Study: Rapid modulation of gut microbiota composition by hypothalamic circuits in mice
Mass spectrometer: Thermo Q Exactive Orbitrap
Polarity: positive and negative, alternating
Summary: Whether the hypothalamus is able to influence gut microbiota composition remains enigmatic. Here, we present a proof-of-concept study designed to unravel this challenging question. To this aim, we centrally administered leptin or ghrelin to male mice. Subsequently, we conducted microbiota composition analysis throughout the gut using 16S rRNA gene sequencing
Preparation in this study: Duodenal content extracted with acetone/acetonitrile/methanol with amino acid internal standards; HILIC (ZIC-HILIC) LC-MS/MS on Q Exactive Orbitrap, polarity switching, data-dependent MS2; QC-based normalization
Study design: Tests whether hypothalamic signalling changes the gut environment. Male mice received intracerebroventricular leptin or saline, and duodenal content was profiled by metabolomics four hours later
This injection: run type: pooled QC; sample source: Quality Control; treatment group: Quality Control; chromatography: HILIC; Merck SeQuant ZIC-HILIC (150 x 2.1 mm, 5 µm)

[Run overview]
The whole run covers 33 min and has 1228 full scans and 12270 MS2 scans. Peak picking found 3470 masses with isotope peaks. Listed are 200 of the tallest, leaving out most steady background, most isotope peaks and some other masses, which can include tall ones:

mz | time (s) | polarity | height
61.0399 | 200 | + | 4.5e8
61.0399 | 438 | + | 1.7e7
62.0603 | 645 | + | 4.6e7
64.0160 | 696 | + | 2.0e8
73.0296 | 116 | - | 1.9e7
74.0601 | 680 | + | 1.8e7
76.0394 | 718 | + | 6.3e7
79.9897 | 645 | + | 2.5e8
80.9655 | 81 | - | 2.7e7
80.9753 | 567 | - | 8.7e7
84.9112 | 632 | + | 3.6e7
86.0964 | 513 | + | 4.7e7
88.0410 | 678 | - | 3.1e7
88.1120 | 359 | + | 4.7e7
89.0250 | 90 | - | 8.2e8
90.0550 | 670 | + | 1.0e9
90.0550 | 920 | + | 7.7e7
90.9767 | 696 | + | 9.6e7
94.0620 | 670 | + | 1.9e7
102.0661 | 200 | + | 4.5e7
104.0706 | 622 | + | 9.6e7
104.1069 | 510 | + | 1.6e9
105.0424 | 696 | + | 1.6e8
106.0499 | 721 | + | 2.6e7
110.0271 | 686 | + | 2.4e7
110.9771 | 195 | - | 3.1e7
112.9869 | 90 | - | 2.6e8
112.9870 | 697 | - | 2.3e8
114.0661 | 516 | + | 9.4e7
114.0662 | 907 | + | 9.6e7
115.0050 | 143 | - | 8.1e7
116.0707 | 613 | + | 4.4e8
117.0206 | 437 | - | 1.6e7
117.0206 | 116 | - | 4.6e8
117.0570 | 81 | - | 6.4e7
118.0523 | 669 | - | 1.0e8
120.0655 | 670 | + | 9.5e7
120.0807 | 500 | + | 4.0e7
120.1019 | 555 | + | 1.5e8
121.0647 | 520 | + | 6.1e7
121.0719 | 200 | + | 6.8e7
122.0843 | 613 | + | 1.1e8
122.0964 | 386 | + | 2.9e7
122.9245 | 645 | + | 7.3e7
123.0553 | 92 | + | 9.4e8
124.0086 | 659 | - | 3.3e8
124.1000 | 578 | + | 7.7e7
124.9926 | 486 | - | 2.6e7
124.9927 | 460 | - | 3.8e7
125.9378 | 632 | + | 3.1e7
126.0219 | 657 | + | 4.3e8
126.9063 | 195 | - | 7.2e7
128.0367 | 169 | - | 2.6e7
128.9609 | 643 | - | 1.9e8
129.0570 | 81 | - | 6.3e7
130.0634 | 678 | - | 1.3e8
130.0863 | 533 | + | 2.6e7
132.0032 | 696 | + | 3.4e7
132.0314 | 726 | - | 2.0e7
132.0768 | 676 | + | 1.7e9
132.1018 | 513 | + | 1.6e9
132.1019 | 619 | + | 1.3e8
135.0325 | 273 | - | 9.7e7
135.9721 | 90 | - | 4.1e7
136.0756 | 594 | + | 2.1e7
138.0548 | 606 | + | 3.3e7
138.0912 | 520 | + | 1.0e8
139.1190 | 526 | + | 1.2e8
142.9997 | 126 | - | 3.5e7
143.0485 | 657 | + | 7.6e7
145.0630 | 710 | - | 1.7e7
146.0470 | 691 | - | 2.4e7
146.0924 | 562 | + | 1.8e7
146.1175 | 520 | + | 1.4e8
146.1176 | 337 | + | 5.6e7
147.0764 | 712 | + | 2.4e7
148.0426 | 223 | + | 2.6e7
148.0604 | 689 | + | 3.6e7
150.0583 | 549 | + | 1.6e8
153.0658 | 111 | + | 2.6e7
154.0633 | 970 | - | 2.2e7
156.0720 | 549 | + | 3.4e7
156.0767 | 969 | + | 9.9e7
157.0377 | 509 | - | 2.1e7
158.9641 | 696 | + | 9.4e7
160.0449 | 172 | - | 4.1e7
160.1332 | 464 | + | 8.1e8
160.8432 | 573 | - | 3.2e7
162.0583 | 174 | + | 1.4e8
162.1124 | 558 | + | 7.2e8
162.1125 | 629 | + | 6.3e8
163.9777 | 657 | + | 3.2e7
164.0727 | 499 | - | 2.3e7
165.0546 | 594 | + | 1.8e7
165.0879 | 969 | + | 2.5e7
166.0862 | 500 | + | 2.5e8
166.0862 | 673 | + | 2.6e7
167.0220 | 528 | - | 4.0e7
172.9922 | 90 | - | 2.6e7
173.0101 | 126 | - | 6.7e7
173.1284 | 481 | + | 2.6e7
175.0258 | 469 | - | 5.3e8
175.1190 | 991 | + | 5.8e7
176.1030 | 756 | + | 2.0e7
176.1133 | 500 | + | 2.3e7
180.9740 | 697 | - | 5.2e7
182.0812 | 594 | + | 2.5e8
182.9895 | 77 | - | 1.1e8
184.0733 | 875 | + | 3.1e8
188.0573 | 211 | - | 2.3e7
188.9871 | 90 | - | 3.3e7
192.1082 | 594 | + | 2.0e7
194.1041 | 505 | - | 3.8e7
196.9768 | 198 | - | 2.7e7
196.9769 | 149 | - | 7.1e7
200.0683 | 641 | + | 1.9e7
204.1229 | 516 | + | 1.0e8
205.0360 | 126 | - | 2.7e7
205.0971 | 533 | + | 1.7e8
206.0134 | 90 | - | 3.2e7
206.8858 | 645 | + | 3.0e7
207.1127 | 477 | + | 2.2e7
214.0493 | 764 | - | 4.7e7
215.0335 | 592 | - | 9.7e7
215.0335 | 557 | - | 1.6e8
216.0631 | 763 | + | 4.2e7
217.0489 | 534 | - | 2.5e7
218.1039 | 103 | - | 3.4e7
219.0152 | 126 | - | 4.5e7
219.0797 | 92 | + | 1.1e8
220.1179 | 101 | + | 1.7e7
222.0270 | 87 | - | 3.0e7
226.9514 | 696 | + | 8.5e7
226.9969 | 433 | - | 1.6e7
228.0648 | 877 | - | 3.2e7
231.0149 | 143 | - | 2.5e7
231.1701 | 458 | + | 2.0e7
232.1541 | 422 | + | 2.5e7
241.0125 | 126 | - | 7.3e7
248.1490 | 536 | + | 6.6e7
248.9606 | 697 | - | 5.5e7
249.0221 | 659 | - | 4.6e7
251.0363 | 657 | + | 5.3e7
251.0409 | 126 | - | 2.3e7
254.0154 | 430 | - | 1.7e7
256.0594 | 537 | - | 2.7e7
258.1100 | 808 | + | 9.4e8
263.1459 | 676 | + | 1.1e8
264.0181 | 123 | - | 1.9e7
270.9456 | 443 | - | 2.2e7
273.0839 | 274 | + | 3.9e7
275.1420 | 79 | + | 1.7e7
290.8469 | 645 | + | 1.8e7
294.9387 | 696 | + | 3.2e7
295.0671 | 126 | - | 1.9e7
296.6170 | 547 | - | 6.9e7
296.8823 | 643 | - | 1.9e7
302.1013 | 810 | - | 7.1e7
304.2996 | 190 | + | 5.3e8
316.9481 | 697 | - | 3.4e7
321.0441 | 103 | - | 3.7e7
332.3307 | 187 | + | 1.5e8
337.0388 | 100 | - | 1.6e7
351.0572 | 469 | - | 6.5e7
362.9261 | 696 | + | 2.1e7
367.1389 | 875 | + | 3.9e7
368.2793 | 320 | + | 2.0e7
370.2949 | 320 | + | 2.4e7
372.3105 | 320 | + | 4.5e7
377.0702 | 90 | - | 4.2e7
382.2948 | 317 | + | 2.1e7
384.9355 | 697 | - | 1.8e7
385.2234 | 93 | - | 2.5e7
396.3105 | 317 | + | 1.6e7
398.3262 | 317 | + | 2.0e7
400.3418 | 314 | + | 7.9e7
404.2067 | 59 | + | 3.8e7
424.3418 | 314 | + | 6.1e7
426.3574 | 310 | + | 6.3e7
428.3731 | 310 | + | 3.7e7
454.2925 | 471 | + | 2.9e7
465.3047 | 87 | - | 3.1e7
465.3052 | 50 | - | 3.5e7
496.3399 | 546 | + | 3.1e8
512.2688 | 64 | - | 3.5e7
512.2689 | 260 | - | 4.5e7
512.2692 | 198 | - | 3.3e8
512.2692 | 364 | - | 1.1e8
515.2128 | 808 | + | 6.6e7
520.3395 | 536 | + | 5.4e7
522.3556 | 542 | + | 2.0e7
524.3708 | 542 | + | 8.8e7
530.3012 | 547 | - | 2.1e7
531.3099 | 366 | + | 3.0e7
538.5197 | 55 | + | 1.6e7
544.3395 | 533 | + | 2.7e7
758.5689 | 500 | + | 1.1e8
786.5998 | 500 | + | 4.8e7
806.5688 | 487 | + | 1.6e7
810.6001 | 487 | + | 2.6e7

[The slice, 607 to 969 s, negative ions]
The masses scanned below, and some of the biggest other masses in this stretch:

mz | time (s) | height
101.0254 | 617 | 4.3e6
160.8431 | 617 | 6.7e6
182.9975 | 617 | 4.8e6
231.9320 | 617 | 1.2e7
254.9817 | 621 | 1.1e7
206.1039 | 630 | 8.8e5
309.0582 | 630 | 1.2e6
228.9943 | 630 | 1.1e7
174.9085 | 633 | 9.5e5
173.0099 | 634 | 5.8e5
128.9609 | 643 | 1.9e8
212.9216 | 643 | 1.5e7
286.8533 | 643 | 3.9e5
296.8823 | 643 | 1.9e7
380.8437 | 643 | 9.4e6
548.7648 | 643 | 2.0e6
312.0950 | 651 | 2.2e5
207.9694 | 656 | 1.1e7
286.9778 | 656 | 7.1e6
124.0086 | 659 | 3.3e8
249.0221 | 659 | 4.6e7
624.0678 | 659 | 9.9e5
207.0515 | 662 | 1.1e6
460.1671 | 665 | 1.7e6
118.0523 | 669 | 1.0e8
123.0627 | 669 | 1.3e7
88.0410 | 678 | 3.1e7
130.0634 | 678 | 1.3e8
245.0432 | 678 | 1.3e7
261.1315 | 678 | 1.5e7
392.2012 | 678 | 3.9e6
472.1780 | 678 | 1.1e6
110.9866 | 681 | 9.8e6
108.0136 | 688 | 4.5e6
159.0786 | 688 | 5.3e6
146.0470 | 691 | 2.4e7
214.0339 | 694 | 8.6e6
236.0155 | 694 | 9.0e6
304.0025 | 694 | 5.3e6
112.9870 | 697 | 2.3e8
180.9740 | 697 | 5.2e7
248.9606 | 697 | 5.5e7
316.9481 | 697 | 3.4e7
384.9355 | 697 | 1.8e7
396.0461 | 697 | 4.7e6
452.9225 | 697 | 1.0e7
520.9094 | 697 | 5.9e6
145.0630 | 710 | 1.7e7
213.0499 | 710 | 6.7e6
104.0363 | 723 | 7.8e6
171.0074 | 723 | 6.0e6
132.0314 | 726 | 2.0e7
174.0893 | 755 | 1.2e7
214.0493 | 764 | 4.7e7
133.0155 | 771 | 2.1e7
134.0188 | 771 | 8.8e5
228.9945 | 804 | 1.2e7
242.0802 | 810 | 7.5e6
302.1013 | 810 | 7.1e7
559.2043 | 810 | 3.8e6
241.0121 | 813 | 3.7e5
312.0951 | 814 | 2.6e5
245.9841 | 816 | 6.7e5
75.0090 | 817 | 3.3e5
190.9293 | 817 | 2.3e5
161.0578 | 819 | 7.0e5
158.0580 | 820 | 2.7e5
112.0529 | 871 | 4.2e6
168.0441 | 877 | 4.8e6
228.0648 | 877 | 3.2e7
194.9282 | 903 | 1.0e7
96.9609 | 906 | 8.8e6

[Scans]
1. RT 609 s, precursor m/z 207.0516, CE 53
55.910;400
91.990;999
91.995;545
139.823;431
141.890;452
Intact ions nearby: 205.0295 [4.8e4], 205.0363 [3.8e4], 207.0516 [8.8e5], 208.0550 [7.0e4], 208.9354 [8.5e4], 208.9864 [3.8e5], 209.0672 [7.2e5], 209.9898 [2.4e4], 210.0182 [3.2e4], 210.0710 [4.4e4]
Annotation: Tentative composition C7H11O7-. A better scan would help confirm this. Much of the strong signal is not assigned to this ion.

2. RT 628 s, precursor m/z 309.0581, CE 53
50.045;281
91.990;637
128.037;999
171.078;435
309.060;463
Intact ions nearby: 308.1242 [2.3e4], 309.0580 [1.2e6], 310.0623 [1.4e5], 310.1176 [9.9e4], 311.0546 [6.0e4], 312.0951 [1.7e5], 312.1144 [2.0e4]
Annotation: Ion formula C10H17N2O5S2-; adduct and structure open. A better scan would help confirm this.

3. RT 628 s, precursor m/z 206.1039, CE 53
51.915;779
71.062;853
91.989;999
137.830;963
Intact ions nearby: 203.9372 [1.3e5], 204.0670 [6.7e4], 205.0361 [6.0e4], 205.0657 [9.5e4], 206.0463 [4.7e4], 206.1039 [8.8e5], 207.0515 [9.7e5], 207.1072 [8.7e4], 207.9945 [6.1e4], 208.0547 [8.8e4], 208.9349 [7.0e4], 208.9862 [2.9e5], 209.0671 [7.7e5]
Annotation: Tentative composition C8H16NO5-. A better scan would help confirm this. Much of the strong signal is not assigned to this ion.

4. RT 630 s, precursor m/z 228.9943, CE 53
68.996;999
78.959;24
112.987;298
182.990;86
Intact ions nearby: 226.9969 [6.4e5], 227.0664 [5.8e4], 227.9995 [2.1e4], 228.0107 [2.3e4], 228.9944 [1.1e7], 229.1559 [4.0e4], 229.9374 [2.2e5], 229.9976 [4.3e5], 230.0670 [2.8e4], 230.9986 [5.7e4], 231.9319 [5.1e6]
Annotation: Tentative composition C4H3F6O4-. (p = 0.84).
Fragment ions: m/z 68.996 CF3- | m/z 182.990 C3HF6O2- (CH2O2 lost)

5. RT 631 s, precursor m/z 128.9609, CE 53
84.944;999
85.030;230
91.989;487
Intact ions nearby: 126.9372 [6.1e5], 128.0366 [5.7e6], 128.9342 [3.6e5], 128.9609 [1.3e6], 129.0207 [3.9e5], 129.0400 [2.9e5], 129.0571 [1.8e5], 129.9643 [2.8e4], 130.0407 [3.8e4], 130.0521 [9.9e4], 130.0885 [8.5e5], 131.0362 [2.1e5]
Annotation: Likely inorganic or metal-containing ion. A better scan would help confirm this. (p = 0.78)

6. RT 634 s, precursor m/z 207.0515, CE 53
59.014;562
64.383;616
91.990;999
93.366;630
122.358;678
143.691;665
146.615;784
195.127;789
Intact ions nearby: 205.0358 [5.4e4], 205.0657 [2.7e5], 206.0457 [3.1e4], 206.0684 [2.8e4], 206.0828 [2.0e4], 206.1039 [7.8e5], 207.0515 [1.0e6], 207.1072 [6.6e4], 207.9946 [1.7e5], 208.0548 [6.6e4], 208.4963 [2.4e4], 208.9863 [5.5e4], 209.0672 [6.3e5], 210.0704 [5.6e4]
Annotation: Tentative composition C7H11O7-. A better scan would help confirm this. Much of the strong signal is not assigned to this ion.

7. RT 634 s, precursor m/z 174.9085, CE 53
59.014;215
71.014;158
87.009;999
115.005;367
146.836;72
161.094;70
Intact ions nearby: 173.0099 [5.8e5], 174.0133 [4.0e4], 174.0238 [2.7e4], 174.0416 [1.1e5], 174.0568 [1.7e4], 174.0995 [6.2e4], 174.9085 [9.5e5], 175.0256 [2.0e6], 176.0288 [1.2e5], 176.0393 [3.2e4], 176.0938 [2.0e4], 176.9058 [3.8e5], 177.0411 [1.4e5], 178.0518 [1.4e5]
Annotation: Not annotated. The spectrum may be mixed.

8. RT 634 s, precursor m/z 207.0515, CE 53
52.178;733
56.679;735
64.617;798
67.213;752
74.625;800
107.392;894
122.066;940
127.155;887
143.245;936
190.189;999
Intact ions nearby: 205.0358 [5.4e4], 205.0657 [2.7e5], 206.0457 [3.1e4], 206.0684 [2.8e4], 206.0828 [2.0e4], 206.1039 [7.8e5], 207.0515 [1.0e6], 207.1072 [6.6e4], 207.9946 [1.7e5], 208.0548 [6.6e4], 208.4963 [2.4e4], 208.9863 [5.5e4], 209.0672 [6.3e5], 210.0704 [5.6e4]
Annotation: Tentative composition C7H11O7-. A better scan would help confirm this. Much of the strong signal is not assigned to this ion.

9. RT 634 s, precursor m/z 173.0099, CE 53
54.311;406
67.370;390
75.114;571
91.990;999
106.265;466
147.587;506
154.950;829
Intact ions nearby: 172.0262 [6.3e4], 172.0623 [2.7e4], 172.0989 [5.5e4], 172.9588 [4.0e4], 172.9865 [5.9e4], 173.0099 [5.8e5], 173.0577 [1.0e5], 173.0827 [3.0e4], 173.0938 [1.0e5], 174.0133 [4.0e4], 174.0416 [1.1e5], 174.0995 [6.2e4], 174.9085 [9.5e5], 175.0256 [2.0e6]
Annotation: Likely inorganic or metal-containing ion. A better scan would help confirm this. (p = 0.78)

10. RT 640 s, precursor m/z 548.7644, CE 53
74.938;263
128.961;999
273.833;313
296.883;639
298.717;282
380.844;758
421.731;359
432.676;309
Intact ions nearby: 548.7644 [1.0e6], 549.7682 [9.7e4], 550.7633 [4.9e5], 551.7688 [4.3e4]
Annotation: Likely inorganic or metal-containing ion. (p = 0.80)

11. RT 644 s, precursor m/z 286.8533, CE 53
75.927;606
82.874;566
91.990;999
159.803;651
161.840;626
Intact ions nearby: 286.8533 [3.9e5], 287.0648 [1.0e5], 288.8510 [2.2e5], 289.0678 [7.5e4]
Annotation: Likely inorganic or metal-containing ion. (p = 0.65)

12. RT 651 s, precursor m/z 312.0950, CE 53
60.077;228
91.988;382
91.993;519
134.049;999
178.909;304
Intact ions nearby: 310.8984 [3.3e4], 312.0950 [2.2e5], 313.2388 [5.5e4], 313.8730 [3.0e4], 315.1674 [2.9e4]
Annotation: Likely Adenosine, Nc1ncnc2c1ncn2C1OC(CO)C(O)C1O or a close isomer (C10H13N5O4, [M+HCOO]-). Much of the strong signal is not assigned to this ion.

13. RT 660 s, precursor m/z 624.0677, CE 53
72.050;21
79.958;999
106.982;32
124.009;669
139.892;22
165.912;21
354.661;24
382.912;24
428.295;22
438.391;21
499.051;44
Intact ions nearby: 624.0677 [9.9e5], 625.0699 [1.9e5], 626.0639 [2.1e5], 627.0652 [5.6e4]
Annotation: Ranked ion formulas (unconfirmed): C17H28N3O16P2S- 0.42.

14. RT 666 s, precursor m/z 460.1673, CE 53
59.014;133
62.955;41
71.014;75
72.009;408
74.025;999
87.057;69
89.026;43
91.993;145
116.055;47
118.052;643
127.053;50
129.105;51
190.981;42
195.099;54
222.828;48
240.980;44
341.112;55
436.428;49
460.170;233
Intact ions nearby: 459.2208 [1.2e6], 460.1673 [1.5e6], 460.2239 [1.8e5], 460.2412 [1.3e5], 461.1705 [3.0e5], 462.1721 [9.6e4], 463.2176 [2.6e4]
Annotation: By mass alone: 74.025 C2H4NO2-, 72.009 C2H2NO2-, 71.014 C3H3O2-, 59.014 C2H3O2-. Often a marker: 74.025 (glycinate); isomers are possible.

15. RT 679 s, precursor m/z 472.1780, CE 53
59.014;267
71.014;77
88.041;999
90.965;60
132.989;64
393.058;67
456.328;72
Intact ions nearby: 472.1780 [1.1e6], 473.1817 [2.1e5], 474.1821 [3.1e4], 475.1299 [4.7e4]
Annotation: By mass alone: 71.014 C3H3O2-, 59.014 C2H3O2-.

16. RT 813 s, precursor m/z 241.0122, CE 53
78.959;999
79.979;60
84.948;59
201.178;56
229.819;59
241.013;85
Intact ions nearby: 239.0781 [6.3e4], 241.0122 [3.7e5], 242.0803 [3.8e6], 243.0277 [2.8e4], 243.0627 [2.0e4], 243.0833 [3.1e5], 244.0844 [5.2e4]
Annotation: C6H10O8P-; most likely C6H11O8P as [M-H]-. No structure assigned. A better scan would help confirm this. (p = 0.82).
Fragment ions: m/z 78.959 O3P- | m/z 241.013 C6H10O8P- precursor
Ranked candidates for C6H11O8P [M-H]-: 5% O=C1CC(O)C(O)C(COP(=O)(O)O)O1 | 4% CC1OC(OP(=O)(O)O)C(O)C(=O)C1O | 3% O=C1OC(COP(=O)(O)O)C(O)CC1O (in silico) | 88% other

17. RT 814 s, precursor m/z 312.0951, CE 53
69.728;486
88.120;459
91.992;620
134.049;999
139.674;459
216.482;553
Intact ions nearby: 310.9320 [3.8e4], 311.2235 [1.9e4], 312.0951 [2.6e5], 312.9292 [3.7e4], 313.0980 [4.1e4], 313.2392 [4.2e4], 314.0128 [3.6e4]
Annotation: Tentatively Adenosine, Nc1ncnc2c1ncn2C1OC(CO)C(O)C1O or a related isomer (C10H13N5O4, [M+HCOO]-). Much of the strong signal is not assigned to this ion.

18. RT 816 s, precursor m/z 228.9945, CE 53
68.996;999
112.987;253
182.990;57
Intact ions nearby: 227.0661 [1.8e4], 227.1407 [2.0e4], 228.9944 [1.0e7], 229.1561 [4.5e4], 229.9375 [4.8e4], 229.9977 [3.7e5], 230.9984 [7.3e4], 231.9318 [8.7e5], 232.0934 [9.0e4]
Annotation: Tentative composition C4H3F6O4-. (p = 0.84).
Fragment ions: m/z 68.996 CF3- | m/z 182.990 C3HF6O2- (CH2O2 lost)

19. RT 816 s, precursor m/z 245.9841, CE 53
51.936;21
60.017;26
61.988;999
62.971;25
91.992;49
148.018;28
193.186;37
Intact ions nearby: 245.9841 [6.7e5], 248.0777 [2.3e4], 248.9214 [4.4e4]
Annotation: Ranked ion formulas (unconfirmed): C4H9NO7PS- 0.44.

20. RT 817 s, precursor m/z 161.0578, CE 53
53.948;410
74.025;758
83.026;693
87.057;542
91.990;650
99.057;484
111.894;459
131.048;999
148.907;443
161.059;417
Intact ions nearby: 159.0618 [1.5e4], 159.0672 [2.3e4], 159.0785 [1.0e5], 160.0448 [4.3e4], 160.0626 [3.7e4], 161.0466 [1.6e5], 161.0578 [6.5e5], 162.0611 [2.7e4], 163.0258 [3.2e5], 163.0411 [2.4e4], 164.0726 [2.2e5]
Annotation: Tentative composition C5H9N2O4-. (p = 0.74). Likely class: Carboxylic acids and derivatives.
Fragment ions: m/z 74.025 C2H4NO2- (C3H5NO2 lost) | m/z 83.026 C3H3N2O- (C2H6O3 lost) | m/z 87.057 C3H7N2O- (C2H2O3 lost) | m/z 99.057 C4H7N2O- (CH2O3 lost)
Ranked candidates for C5H10N2O4 [M-H]-: 7% Glycyl-serine, NCC(=O)NC(CO)C(=O)O | 3% Serylglycine, NC(CO)C(=O)NCC(=O)O | 90% other

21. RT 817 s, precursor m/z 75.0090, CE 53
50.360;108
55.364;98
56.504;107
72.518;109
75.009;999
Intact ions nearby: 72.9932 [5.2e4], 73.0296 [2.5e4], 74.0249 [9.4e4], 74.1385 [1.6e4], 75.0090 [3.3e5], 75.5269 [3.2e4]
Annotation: Ion formula C2H3O3-; adduct and structure open. A better scan would help confirm this.

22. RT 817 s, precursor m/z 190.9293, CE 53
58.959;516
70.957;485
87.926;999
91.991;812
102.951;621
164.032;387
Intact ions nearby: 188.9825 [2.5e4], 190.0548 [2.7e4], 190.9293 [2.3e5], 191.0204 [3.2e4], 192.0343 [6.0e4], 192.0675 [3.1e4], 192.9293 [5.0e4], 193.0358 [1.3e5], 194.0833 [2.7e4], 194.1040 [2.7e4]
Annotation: Likely inorganic or metal-containing ion. (p = 0.80)

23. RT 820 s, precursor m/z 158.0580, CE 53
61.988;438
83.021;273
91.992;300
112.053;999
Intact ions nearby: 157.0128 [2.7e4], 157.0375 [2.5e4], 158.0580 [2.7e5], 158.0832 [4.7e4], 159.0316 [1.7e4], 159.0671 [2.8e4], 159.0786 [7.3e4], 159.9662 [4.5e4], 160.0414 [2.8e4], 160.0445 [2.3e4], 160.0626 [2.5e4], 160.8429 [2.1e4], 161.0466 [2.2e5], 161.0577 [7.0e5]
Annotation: Tentative composition C3H13NO4P-. (p = 0.72)

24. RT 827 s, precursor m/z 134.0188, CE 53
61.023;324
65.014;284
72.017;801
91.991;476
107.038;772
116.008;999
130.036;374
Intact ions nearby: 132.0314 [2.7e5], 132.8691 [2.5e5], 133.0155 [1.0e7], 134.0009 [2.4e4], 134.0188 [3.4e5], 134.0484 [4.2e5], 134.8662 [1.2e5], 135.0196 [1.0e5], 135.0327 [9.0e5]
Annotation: Tentative composition C5HN4O-. The selected precursor is its M+1 isotope peak. The spectrum may be mixed.

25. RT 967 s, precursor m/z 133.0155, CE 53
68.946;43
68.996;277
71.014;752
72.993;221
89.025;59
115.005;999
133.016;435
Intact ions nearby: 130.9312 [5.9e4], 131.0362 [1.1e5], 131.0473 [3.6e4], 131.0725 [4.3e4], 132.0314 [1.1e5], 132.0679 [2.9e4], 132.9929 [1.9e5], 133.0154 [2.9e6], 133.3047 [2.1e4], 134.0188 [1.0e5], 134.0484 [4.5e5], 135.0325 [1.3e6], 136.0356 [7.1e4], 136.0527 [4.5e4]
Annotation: Tentative composition C5HN4O-. A better scan would help confirm this.

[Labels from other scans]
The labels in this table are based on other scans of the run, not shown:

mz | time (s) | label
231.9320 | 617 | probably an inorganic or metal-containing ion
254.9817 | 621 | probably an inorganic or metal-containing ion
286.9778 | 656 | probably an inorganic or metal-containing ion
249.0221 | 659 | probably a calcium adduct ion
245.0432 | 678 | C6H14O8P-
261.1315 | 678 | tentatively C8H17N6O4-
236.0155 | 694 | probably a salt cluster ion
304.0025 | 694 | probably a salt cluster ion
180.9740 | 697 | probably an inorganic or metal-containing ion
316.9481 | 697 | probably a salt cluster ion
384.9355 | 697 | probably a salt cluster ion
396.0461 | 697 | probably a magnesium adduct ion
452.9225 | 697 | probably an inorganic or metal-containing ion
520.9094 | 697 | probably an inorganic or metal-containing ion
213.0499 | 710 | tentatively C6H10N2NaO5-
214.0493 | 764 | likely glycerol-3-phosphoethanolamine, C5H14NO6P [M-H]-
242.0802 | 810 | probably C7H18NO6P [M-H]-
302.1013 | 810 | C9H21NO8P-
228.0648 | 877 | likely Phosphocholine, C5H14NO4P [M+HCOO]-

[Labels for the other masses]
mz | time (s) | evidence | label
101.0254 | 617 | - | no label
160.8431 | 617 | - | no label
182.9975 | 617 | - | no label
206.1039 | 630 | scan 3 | tentatively C8H16NO5- (the spectrum may be mixed)
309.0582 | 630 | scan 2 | probably C10H17N2O5S2-
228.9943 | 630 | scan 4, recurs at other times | tentatively C4H3F6O4- (perhaps background, or a peak's tail)
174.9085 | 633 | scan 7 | no label
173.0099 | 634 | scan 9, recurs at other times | probably an inorganic or metal-containing ion (perhaps background, or a peak's tail)
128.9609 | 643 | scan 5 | probably an inorganic or metal-containing ion
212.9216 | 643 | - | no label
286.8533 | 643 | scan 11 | probably an inorganic or metal-containing ion
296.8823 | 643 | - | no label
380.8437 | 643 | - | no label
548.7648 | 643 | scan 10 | probably an inorganic or metal-containing ion
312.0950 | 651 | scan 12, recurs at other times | likely Adenosine or an isomer, C10H13N5O4 [M+HCOO]- (the spectrum may be mixed) (perhaps background, or a peak's tail)
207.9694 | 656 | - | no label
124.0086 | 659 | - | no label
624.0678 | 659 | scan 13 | no label
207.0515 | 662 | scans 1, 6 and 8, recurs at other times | tentatively C7H11O7- (the spectrum may be mixed) (perhaps background, or a peak's tail)
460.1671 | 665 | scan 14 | no label
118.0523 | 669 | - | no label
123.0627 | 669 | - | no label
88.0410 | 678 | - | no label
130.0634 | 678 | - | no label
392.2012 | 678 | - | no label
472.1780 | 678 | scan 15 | no label
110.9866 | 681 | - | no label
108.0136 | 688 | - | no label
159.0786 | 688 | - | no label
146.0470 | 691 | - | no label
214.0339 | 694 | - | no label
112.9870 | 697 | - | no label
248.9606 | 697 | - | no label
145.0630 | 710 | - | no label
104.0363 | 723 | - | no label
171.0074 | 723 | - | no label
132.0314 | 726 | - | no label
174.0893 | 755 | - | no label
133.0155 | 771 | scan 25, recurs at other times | tentatively C5HN4O- (perhaps background, or a peak's tail)
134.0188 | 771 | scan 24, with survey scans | probably an isotope peak of 133.0155
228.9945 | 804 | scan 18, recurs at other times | tentatively C4H3F6O4- (perhaps background, or a peak's tail)
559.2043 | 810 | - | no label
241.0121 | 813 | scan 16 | probably C6H11O8P [M-H]-
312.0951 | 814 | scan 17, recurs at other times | tentatively Adenosine or an isomer, C10H13N5O4 [M+HCOO]- (the spectrum may be mixed) (perhaps background, or a peak's tail)
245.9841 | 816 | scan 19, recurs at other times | no label (perhaps background, or a peak's tail)
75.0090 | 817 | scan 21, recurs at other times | probably C2H3O3- (perhaps background, or a peak's tail)
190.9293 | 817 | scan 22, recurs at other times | probably an inorganic or metal-containing ion (perhaps background, or a peak's tail)
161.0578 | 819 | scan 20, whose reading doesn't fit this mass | no label
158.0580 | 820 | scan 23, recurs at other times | tentatively C3H13NO4P- (perhaps background, or a peak's tail)
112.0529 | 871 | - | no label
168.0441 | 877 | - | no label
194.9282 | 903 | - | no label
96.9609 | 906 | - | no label